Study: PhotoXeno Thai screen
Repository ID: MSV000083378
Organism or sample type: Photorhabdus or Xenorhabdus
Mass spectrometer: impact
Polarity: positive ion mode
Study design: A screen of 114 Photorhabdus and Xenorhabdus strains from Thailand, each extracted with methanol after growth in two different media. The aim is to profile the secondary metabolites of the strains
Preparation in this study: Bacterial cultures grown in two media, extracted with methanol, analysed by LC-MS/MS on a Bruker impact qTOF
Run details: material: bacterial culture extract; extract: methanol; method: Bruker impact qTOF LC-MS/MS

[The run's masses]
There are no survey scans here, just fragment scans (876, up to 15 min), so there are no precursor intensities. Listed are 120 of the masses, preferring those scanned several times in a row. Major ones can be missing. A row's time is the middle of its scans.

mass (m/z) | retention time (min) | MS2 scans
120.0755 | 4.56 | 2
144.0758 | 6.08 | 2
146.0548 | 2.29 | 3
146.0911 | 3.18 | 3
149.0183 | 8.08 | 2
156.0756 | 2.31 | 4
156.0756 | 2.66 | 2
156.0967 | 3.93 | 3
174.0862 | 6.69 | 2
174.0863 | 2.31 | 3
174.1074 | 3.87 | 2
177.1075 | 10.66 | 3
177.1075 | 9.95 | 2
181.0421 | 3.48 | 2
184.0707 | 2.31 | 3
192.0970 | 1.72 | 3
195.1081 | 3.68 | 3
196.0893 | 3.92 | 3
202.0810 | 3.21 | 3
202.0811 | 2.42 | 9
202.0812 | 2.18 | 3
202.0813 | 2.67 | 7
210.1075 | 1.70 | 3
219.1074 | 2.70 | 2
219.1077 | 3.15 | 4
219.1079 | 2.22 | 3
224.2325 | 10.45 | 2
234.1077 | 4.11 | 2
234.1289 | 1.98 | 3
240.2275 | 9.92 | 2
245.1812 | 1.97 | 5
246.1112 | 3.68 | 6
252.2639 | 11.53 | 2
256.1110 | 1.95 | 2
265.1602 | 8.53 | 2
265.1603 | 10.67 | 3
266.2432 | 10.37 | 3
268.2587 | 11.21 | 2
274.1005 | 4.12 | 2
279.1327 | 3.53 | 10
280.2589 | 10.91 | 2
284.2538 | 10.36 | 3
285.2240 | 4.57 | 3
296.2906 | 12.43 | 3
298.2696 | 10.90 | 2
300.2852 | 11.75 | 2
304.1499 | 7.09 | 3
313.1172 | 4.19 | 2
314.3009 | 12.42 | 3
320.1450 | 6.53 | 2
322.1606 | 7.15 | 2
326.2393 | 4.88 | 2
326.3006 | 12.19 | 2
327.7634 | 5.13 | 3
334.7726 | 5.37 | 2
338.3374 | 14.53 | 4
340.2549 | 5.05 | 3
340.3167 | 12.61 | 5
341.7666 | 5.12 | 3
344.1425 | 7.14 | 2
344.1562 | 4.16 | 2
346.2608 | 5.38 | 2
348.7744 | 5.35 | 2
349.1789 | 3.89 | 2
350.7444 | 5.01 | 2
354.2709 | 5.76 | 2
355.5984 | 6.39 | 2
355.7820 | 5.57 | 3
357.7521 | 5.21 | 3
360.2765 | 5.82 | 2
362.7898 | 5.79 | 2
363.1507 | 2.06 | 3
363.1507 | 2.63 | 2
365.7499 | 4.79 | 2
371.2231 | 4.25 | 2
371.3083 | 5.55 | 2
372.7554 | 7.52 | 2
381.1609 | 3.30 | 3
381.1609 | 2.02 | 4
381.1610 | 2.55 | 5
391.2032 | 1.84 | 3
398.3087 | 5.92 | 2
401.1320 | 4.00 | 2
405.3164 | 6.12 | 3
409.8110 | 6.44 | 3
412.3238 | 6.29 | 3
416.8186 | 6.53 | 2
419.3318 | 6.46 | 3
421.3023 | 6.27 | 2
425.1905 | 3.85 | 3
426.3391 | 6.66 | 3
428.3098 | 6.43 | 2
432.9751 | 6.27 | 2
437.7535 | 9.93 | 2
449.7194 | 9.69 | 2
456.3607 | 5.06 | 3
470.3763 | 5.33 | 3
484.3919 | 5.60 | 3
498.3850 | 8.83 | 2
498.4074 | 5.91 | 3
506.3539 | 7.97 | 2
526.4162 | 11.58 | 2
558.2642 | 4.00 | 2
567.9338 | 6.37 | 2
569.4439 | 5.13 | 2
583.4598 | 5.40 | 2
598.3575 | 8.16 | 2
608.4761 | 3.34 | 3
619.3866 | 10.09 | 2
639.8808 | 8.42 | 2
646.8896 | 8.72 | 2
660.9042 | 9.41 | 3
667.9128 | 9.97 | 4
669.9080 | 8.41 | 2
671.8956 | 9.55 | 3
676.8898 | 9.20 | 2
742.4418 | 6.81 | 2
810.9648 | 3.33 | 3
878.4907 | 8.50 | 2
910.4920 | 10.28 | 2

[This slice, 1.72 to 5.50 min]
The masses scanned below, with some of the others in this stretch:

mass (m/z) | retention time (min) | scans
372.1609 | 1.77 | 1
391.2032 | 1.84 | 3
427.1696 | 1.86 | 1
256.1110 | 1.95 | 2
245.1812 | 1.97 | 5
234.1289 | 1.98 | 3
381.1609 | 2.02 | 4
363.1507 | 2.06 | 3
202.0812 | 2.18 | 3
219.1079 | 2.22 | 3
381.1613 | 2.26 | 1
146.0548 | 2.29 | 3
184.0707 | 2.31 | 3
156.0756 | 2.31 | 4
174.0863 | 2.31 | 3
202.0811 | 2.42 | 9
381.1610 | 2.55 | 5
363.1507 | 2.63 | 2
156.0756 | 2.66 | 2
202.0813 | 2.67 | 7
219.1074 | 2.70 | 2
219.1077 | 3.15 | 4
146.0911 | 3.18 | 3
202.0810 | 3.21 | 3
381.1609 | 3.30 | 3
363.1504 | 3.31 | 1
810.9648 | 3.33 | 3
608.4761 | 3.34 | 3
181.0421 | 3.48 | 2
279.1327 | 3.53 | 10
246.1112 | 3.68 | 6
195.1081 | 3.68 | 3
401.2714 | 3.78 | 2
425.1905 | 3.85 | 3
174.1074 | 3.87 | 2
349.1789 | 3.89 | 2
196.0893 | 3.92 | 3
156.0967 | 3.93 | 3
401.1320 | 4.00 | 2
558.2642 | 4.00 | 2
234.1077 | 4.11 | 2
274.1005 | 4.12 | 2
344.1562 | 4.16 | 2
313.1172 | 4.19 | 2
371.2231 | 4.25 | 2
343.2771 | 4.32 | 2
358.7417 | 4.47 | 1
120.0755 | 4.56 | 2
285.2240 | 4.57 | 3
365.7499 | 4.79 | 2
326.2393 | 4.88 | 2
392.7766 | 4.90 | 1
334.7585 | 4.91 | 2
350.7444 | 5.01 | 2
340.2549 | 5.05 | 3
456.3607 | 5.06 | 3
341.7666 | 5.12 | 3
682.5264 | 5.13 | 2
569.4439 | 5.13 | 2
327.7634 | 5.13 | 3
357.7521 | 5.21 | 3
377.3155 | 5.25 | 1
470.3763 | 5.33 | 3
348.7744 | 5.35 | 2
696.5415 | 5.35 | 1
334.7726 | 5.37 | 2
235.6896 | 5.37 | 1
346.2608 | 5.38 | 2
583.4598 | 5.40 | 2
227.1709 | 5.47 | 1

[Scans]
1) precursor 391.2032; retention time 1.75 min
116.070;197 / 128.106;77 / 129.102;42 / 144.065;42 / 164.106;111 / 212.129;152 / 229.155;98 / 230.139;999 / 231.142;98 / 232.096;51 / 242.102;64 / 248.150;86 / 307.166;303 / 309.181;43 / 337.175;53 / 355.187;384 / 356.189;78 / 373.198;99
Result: Likely formula C17H30N2O8 ([M+H]+, ion C17H31N2O8+). Class: Carboxylic acids and derivatives.
Peak formulas, by exact mass:
  373.198: C17H29N2O7+ loss of H2O
  355.187: C17H27N2O6+ loss of 2 H2O
  337.175: C17H25N2O5+ loss of 3 H2O
  309.181: C16H25N2O4+
  307.166: C16H23N2O4+
  248.150: C11H22NO5+ loss of C6H9NO3
  242.102: C11H16NO5+ loss of C6H15NO3
  230.139: C11H20NO4+ loss of C6H11NO4
  229.155: C11H21N2O3+ loss of C6H10O5
  212.129: C11H18NO3+ loss of C6H13NO5
  164.106: C10H14NO+
  129.102: C6H13N2O+
  128.106: C7H14NO+
  116.070: C5H10NO2+
Candidates for C17H30N2O8 [M+H]+, with the chance of each:
  CC(C)CC(NCC(=O)C(O)C(O)C(O)CO)C(=O)N1CCCC1C(=O)O (in silico) 0.17
  CCC(C)C(NCC(=O)C(O)C(O)C(O)CO)C(=O)N1CCCC1C(=O)O (in silico) 0.03
  none of these 0.80

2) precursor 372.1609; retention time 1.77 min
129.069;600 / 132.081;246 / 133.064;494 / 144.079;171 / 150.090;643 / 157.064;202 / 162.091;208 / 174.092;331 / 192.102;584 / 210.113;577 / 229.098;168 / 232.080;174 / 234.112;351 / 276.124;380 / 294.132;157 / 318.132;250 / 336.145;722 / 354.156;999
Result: Candidate ion formulas, none certain: C17H26NO8+, score 0.33. Neutral losses: 3 H2O to 318.132.

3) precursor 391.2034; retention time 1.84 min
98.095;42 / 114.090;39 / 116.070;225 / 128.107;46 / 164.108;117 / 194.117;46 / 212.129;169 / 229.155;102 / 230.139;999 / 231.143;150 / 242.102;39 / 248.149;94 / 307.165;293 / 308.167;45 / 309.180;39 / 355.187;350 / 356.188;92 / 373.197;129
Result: Likely formula C17H30N2O8 ([M+H]+, ion C17H31N2O8+). Class: Carboxylic acids and derivatives.
Peak formulas, by exact mass:
  373.197: C17H29N2O7+ loss of H2O
  355.187: C17H27N2O6+ loss of 2 H2O
  307.165: C16H23N2O4+
  248.149: C11H22NO5+ loss of C6H9NO3
  230.139: C11H20NO4+ loss of C6H11NO4
  229.155: C11H21N2O3+ loss of C6H10O5
  212.129: C11H18NO3+ loss of C6H13NO5
  194.117: C11H16NO2+ loss of C6H15NO6
  164.108: C10H14NO+
  128.107: C7H14NO+
  116.070: C5H10NO2+
  98.095: C6H12N+
Candidates for C17H30N2O8 [M+H]+, with the chance of each:
  CC(C)CC(NCC(=O)C(O)C(O)C(O)CO)C(=O)N1CCCC1C(=O)O (in silico) 0.17
  CCC(C)C(NCC(=O)C(O)C(O)C(O)CO)C(=O)N1CCCC1C(=O)O (in silico) 0.03
  none of these 0.80

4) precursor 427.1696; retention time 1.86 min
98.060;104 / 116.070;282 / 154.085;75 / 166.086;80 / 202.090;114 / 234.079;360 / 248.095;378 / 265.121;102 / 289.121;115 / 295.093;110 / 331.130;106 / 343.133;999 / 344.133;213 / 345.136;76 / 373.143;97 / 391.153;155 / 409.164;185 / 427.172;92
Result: Neutral losses: C6H10O5 to 265.121. By mass alone: 116.070 C5H10NO2+.

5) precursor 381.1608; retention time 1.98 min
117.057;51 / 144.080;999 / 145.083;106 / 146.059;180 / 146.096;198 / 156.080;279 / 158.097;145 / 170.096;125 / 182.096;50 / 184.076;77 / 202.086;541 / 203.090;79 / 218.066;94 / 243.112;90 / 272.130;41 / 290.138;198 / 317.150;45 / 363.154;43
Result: Likely formula C18H24N2O7 ([M+H]+, ion C18H25N2O7+).
Peak formulas, by exact mass:
  363.154: C18H23N2O6+ loss of H2O
  317.150: C17H21N2O4+ loss of CH2O2 + H2O
  290.138: C16H20NO4+ loss of C2H5NO3
  272.130: C16H18NO3+ loss of C2H7NO4
  243.112: C14H15N2O2+ loss of C4H10O5
  218.066: C8H12NO6+ loss of C10H13NO
  202.086: C12H12NO2+ loss of C6H13NO5
  184.076: C12H10NO+ loss of C6H15NO6
  182.096: C13H12N+ loss of C5H13NO7
  170.096: C12H12N+
  158.097: C11H12N+
  156.080: C11H10N+
  146.096: C10H12N+
  146.059: C9H8NO+

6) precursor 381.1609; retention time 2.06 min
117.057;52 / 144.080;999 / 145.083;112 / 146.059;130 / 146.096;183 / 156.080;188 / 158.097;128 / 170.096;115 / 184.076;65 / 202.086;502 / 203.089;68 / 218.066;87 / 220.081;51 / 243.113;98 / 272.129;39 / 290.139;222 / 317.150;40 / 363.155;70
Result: Likely formula C18H24N2O7 ([M+H]+, ion C18H25N2O7+).
Peak formulas, by exact mass:
  363.155: C18H23N2O6+ loss of H2O
  317.150: C17H21N2O4+ loss of CH2O2 + H2O
  290.139: C16H20NO4+ loss of C2H5NO3
  243.113: C14H15N2O2+ loss of C4H10O5
  220.081: C8H14NO6+ loss of C10H11NO
  218.066: C8H12NO6+ loss of C10H13NO
  202.086: C12H12NO2+ loss of C6H13NO5
  184.076: C12H10NO+ loss of C6H15NO6
  170.096: C12H12N+
  158.097: C11H12N+
  156.080: C11H10N+
  146.096: C10H12N+
  146.059: C9H8NO+

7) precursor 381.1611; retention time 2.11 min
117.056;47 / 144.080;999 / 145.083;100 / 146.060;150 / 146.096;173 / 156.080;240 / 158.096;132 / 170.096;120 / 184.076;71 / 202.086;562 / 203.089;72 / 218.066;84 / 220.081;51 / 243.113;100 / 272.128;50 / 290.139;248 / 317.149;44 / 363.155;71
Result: Likely formula C18H24N2O7 ([M+H]+, ion C18H25N2O7+).
Peak formulas, by exact mass:
  363.155: C18H23N2O6+ loss of H2O
  317.149: C17H21N2O4+ loss of CH2O2 + H2O
  290.139: C16H20NO4+ loss of C2H5NO3
  272.128: C16H18NO3+ loss of C2H7NO4
  243.113: C14H15N2O2+ loss of C4H10O5
  220.081: C8H14NO6+ loss of C10H11NO
  218.066: C8H12NO6+ loss of C10H13NO
  202.086: C12H12NO2+ loss of C6H13NO5
  184.076: C12H10NO+ loss of C6H15NO6
  170.096: C12H12N+
  158.096: C11H12N+
  156.080: C11H10N+
  146.096: C10H12N+
  146.060: C9H8NO+

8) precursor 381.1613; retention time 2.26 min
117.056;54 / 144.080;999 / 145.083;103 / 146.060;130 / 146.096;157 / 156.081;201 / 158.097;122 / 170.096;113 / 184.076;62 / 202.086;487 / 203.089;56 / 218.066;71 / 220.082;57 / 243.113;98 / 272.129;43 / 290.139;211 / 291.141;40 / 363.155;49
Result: Likely formula C18H24N2O7 ([M+H]+, ion C18H25N2O7+).
Peak formulas, by exact mass:
  363.155: C18H23N2O6+ loss of H2O
  290.139: C16H20NO4+ loss of C2H5NO3
  272.129: C16H18NO3+ loss of C2H7NO4
  243.113: C14H15N2O2+ loss of C4H10O5
  220.082: C8H14NO6+ loss of C10H11NO
  218.066: C8H12NO6+ loss of C10H13NO
  202.086: C12H12NO2+ loss of C6H13NO5
  184.076: C12H10NO+ loss of C6H15NO6
  170.096: C12H12N+
  158.097: C11H12N+
  156.081: C11H10N+
  146.096: C10H12N+
  146.060: C9H8NO+

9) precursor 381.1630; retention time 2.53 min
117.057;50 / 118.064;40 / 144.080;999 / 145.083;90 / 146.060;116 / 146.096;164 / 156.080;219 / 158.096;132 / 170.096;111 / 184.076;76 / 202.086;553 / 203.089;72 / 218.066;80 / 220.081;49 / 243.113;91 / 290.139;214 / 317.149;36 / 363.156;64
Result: Likely formula C18H24N2O7 ([M+H]+, ion C18H25N2O7+).
Peak formulas, by exact mass:
  363.156: C18H23N2O6+ loss of H2O
  290.139: C16H20NO4+ loss of C2H5NO3
  243.113: C14H15N2O2+ loss of C4H10O5
  220.081: C8H14NO6+ loss of C10H11NO
  218.066: C8H12NO6+ loss of C10H13NO
  202.086: C12H12NO2+ loss of C6H13NO5
  184.076: C12H10NO+ loss of C6H15NO6
  170.096: C12H12N+
  158.096: C11H12N+
  156.080: C11H10N+
  146.096: C10H12N+
  146.060: C9H8NO+

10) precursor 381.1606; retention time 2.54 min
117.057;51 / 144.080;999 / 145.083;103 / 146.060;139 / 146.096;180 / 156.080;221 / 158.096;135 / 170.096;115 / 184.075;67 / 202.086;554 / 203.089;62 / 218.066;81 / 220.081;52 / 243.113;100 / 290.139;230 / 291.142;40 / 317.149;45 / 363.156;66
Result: Likely formula C18H24N2O7 ([M+H]+, ion C18H25N2O7+).
Peak formulas, by exact mass:
  363.156: C18H23N2O6+ loss of H2O
  317.149: C17H21N2O4+ loss of CH2O2 + H2O
  290.139: C16H20NO4+ loss of C2H5NO3
  243.113: C14H15N2O2+ loss of C4H10O5
  220.081: C8H14NO6+ loss of C10H11NO
  218.066: C8H12NO6+ loss of C10H13NO
  202.086: C12H12NO2+ loss of C6H13NO5
  184.075: C12H10NO+ loss of C6H15NO6
  170.096: C12H12N+
  158.096: C11H12N+
  156.080: C11H10N+
  146.096: C10H12N+
  146.060: C9H8NO+

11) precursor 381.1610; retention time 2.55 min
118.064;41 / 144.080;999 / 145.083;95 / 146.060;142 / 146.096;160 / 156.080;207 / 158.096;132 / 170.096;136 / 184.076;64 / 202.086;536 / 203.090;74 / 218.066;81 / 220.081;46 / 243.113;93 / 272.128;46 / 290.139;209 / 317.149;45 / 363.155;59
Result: Likely formula C18H24N2O7 ([M+H]+, ion C18H25N2O7+).
Peak formulas, by exact mass:
  363.155: C18H23N2O6+ loss of H2O
  317.149: C17H21N2O4+ loss of CH2O2 + H2O
  290.139: C16H20NO4+ loss of C2H5NO3
  272.128: C16H18NO3+ loss of C2H7NO4
  243.113: C14H15N2O2+ loss of C4H10O5
  220.081: C8H14NO6+ loss of C10H11NO
  218.066: C8H12NO6+ loss of C10H13NO
  202.086: C12H12NO2+ loss of C6H13NO5
  184.076: C12H10NO+ loss of C6H15NO6
  170.096: C12H12N+
  158.096: C11H12N+
  156.080: C11H10N+
  146.096: C10H12N+
  146.060: C9H8NO+
  118.064: C8H8N+

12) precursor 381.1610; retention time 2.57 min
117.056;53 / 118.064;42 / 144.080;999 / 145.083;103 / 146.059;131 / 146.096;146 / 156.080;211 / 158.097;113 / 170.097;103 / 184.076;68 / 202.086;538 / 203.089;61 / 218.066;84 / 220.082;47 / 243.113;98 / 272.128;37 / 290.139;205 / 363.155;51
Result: Likely formula C18H24N2O7 ([M+H]+, ion C18H25N2O7+).
Peak formulas, by exact mass:
  363.155: C18H23N2O6+ loss of H2O
  290.139: C16H20NO4+ loss of C2H5NO3
  243.113: C14H15N2O2+ loss of C4H10O5
  220.082: C8H14NO6+ loss of C10H11NO
  218.066: C8H12NO6+ loss of C10H13NO
  202.086: C12H12NO2+ loss of C6H13NO5
  184.076: C12H10NO+ loss of C6H15NO6
  170.097: C12H12N+
  158.097: C11H12N+
  156.080: C11H10N+
  146.096: C10H12N+
  146.059: C9H8NO+
  118.064: C8H8N+

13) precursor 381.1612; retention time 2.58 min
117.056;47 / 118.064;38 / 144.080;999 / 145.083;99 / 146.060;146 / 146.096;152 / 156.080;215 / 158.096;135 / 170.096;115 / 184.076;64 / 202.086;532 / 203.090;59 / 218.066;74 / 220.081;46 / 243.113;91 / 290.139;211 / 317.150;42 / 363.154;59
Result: Likely formula C18H24N2O7 ([M+H]+, ion C18H25N2O7+).
Peak formulas, by exact mass:
  363.154: C18H23N2O6+ loss of H2O
  317.150: C17H21N2O4+ loss of CH2O2 + H2O
  290.139: C16H20NO4+ loss of C2H5NO3
  243.113: C14H15N2O2+ loss of C4H10O5
  220.081: C8H14NO6+ loss of C10H11NO
  218.066: C8H12NO6+ loss of C10H13NO
  202.086: C12H12NO2+ loss of C6H13NO5
  184.076: C12H10NO+ loss of C6H15NO6
  170.096: C12H12N+
  158.096: C11H12N+
  156.080: C11H10N+
  146.096: C10H12N+
  146.060: C9H8NO+

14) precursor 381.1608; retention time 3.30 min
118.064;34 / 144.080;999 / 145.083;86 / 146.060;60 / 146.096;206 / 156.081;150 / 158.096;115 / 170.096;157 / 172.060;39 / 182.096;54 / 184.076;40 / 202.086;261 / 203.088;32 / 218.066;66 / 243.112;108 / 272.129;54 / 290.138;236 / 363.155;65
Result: Likely formula C18H24N2O7 ([M+H]+, ion C18H25N2O7+).
Peak formulas, by exact mass:
  363.155: C18H23N2O6+ loss of H2O
  290.138: C16H20NO4+ loss of C2H5NO3
  272.129: C16H18NO3+ loss of C2H7NO4
  243.112: C14H15N2O2+ loss of C4H10O5
  218.066: C8H12NO6+ loss of C10H13NO
  202.086: C12H12NO2+ loss of C6H13NO5
  184.076: C12H10NO+ loss of C6H15NO6
  182.096: C13H12N+ loss of C5H13NO7
  170.096: C12H12N+
  158.096: C11H12N+
  156.081: C11H10N+
  146.096: C10H12N+
  146.060: C9H8NO+

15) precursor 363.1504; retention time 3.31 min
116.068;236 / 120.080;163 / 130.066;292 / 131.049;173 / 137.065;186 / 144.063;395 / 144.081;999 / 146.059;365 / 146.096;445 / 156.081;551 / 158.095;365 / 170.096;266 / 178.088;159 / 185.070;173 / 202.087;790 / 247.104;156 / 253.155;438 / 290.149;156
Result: Appears at about the same time as scan 14, and the two masses fit one molecule, C18H24N2O7, as [M+H]+ there and [M+H-H2O]+ here. The ion is then C18H23N2O6+.
Peak formulas, by exact mass:
  247.104: C13H15N2O3+ loss of C5H8O3
  202.087: C12H12NO2+ loss of C6H11NO4
  185.070: C11H9N2O+ loss of C7H14O5
  170.096: C12H12N+ loss of C6H11NO6
  158.095: C11H12N+
  156.081: C11H10N+
  146.096: C10H12N+
  146.059: C9H8NO+
  144.063: C6H10NO3+
  131.049: C9H7O+
  130.066: C9H8N+
  120.080: C8H10N+

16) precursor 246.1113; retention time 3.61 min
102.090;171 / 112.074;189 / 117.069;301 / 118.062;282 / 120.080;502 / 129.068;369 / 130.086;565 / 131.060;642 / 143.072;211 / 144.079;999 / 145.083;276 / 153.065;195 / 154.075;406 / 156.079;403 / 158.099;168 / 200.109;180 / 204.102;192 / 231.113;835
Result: Composition C14H16NO3+; not identified further.
Peak formulas, by exact mass:
  204.102: C12H14NO2+ loss of C2H2O
  156.079: C11H10N+ loss of C3H6O3
  130.086: C6H12NO2+ loss of C8H4O
  129.068: C10H9+ loss of C4H7NO3
  120.080: C8H10N+ loss of C6H6O3
  117.069: C9H9+ loss of C5H7NO3
  112.074: C6H10NO+ loss of C8H6O2

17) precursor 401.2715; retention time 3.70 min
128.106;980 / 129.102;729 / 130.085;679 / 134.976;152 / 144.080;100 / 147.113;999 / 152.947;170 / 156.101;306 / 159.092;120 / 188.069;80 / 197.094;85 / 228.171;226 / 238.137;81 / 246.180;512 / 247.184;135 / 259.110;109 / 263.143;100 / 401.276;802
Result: Likely formula C19H36N4O5 ([M+H]+, ion C19H37N4O5+). Class: Polypeptides.
Peak formulas, by exact mass:
  401.276: C19H37N4O5+ (precursor)
  246.180: C11H24N3O3+ loss of C8H13NO2
  238.137: C8H20N3O5+ loss of C11H17N
  197.094: C14H13O+
  188.069: C11H10NO2+
  159.092: C10H11N2+
  156.101: C8H14NO2+
  147.113: C6H15N2O2+
  130.085: C6H12NO2+
  129.102: C6H13N2O+
  128.106: C7H14NO+
Candidates for C19H36N4O5 [M+H]+, with the chance of each:
  CCC(C)C(NC(C)=O)C(=O)NC(C(=O)NC(CCCCN)C(=O)O)C(C)C (in silico) 0.06
  CC(=O)NC(CC(C)C)C(=O)NC(C(=O)NC(CCCCN)C(=O)O)C(C)C (in silico) 0.05
  none of these 0.89

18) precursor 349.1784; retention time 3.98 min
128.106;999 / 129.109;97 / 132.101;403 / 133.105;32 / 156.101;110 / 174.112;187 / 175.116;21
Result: Candidate ion formulas, none certain: C15H29N2O5S+, score 0.09.

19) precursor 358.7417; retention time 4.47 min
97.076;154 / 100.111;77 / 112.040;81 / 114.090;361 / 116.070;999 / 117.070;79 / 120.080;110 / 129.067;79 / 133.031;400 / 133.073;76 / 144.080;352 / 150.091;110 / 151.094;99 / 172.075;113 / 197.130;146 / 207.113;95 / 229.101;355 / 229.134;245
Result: By mass alone: 116.070 C5H10NO2+, 112.040 C5H6NO2+, 100.111 C6H14N+.

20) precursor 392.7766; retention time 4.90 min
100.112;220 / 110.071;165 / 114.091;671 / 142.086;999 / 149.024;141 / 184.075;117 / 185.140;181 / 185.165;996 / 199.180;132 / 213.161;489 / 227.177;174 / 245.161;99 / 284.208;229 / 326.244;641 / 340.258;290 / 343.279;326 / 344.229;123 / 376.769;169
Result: By mass alone: 100.112 C6H14N+.

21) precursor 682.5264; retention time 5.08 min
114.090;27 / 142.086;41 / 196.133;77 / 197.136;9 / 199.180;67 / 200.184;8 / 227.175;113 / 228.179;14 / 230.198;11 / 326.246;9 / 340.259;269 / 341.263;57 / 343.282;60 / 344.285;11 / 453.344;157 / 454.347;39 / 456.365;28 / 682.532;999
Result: Likely formula C34H67N9O5 ([M+H]+, ion C34H68N9O5+). Class: Carboxylic acids and derivatives.
Peak formulas, by exact mass:
  682.532: C34H68N9O5+ (precursor)
  230.198: C10H24N5O+
  199.180: C11H23N2O+
  196.133: C11H18NO2+
  142.086: C7H12NO2+
  114.090: C6H12NO+

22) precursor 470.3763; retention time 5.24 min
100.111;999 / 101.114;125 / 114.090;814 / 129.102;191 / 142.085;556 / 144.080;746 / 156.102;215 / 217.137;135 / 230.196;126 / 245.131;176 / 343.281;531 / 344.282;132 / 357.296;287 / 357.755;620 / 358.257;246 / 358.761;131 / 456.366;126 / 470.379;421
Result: By mass alone: 100.111 C6H14N+.

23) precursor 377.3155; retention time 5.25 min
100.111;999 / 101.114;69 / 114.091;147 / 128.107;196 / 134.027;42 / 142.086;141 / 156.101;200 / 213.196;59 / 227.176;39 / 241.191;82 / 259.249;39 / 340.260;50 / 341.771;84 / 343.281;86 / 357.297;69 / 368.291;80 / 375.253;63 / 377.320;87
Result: Candidate ion formulas, none certain: C23H41N2O2+, score 0.24. By mass alone: 100.111 C6H14N+.

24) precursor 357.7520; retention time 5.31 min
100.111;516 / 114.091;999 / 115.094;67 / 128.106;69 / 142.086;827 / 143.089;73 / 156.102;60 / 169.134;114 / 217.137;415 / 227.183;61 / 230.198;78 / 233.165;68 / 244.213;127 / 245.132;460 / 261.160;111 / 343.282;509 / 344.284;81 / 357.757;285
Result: By mass alone: 100.111 C6H14N+.

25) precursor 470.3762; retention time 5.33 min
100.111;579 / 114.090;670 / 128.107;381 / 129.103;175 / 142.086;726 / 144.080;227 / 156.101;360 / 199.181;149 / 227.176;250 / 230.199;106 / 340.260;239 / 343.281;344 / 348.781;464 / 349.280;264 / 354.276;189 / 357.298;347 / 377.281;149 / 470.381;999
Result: By mass alone: 100.111 C6H14N+.

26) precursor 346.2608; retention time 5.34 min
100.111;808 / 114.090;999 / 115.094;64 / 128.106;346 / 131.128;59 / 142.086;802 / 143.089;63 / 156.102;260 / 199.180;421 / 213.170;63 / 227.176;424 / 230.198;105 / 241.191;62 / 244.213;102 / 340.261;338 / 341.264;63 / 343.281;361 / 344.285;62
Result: By mass alone: 131.128 C5H15N4+, 100.111 C6H14N+.

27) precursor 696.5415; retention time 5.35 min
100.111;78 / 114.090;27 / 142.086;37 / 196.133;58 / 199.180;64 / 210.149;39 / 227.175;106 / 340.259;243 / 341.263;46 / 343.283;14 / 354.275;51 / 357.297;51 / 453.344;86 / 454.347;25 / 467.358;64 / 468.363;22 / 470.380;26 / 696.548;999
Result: Ion formula probably C35H70N9O5+.
Peak formulas, by exact mass:
  696.548: C35H70N9O5+ (precursor)
  227.175: C12H23N2O2+
  210.149: C12H20NO2+
  199.180: C11H23N2O+
  196.133: C11H18NO2+
  142.086: C7H12NO2+
  114.090: C6H12NO+
  100.111: C6H14N+

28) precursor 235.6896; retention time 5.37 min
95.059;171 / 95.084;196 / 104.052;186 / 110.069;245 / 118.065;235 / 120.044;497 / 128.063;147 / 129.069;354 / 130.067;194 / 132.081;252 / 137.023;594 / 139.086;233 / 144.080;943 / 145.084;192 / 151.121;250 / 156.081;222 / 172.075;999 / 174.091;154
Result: Unassigned.

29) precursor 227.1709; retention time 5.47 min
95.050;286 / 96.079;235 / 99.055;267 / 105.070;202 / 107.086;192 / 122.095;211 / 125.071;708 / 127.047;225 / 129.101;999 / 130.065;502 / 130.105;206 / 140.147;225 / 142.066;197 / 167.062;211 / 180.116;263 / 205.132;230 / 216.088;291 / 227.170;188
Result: No annotation.

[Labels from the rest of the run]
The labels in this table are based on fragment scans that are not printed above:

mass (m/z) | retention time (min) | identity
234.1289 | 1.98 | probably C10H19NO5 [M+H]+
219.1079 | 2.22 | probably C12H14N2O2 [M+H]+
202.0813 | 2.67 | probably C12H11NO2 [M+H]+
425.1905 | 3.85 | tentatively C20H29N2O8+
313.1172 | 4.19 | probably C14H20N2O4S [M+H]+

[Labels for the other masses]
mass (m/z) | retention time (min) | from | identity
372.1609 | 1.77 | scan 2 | unlabelled
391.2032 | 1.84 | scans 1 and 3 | probably C17H30N2O8 [M+H]+
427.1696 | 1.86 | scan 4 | unlabelled
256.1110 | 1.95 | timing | probably [M+Na]+ of the molecule that gives 234.1289 (C10H19NO5)
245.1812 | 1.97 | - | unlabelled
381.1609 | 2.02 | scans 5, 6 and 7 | probably C18H24N2O7 [M+H]+
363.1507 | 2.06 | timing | probably [M+H-H2O]+ of the molecule that gives 381.1609 (C18H24N2O7)
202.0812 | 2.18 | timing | probably [M+H-NH3]+ of the molecule that gives 219.1079 (C12H14N2O2)
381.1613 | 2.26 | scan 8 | probably C18H24N2O7 [M+H]+
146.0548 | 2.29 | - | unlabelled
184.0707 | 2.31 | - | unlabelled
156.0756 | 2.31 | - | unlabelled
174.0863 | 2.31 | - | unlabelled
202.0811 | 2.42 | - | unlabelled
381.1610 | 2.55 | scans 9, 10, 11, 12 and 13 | probably C18H24N2O7 [M+H]+
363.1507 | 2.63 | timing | probably [M+H-H2O]+ of the molecule that gives 381.1610 (C18H24N2O7)
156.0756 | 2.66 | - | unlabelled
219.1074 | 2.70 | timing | probably [M+NH4]+ of the molecule that gives 202.0813 (C12H11NO2)
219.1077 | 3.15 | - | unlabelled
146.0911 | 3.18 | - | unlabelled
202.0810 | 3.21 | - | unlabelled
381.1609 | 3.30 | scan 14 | probably C18H24N2O7 [M+H]+
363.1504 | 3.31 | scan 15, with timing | probably [M+H-H2O]+ of the molecule that gives 381.1609 (C18H24N2O7)
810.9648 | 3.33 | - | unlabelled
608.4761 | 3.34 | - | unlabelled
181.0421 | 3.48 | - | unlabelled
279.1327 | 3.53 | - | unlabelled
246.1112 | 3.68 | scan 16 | C14H16NO3+
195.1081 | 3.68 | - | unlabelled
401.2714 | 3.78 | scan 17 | probably C19H36N4O5 [M+H]+
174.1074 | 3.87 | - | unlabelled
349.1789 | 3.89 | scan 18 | unlabelled
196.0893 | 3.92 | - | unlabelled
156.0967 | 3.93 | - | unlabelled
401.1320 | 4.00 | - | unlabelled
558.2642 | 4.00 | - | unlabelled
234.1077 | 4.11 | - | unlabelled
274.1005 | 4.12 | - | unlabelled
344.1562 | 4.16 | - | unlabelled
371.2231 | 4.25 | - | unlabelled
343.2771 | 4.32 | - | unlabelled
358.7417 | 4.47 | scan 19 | unlabelled
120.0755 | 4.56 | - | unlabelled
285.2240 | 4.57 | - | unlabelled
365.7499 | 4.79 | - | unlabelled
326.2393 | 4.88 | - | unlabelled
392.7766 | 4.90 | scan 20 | unlabelled
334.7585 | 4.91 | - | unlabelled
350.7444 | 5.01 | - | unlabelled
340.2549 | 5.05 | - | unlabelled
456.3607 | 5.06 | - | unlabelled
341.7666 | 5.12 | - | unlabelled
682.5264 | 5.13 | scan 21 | probably C34H67N9O5 [M+H]+
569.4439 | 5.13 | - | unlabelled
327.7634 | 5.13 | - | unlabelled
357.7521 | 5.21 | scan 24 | unlabelled
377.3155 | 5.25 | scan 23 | unlabelled
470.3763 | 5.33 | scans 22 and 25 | unlabelled
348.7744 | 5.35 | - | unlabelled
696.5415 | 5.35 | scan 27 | tentatively C35H70N9O5+
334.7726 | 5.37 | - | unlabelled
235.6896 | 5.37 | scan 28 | unlabelled
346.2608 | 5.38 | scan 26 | unlabelled
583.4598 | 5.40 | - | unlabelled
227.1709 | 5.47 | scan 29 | unlabelled

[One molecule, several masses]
- At 1.98 min, 2 masses probably come from one molecule, C10H19NO5: 234.1289 [M+H]+ and 256.1110 [M+Na]+.
- At 2.02 min, 2 masses probably come from one molecule, C18H24N2O7: 381.1609 [M+H]+ and 363.1507 [M+H-H2O]+.
- At 2.22 min, 2 masses probably come from one molecule, C12H14N2O2: 219.1079 [M+H]+ and 202.0812 [M+H-NH3]+.
- At 2.55 min, 2 masses probably come from one molecule, C18H24N2O7: 381.1610 [M+H]+ and 363.1507 [M+H-H2O]+.
- At 2.67 min, 2 masses probably come from one molecule, C12H11NO2: 202.0813 [M+H]+ and 219.1074 [M+NH4]+.
- At 3.30 min, 2 masses probably come from one molecule, C18H24N2O7: 381.1609 [M+H]+ and 363.1504 [M+H-H2O]+.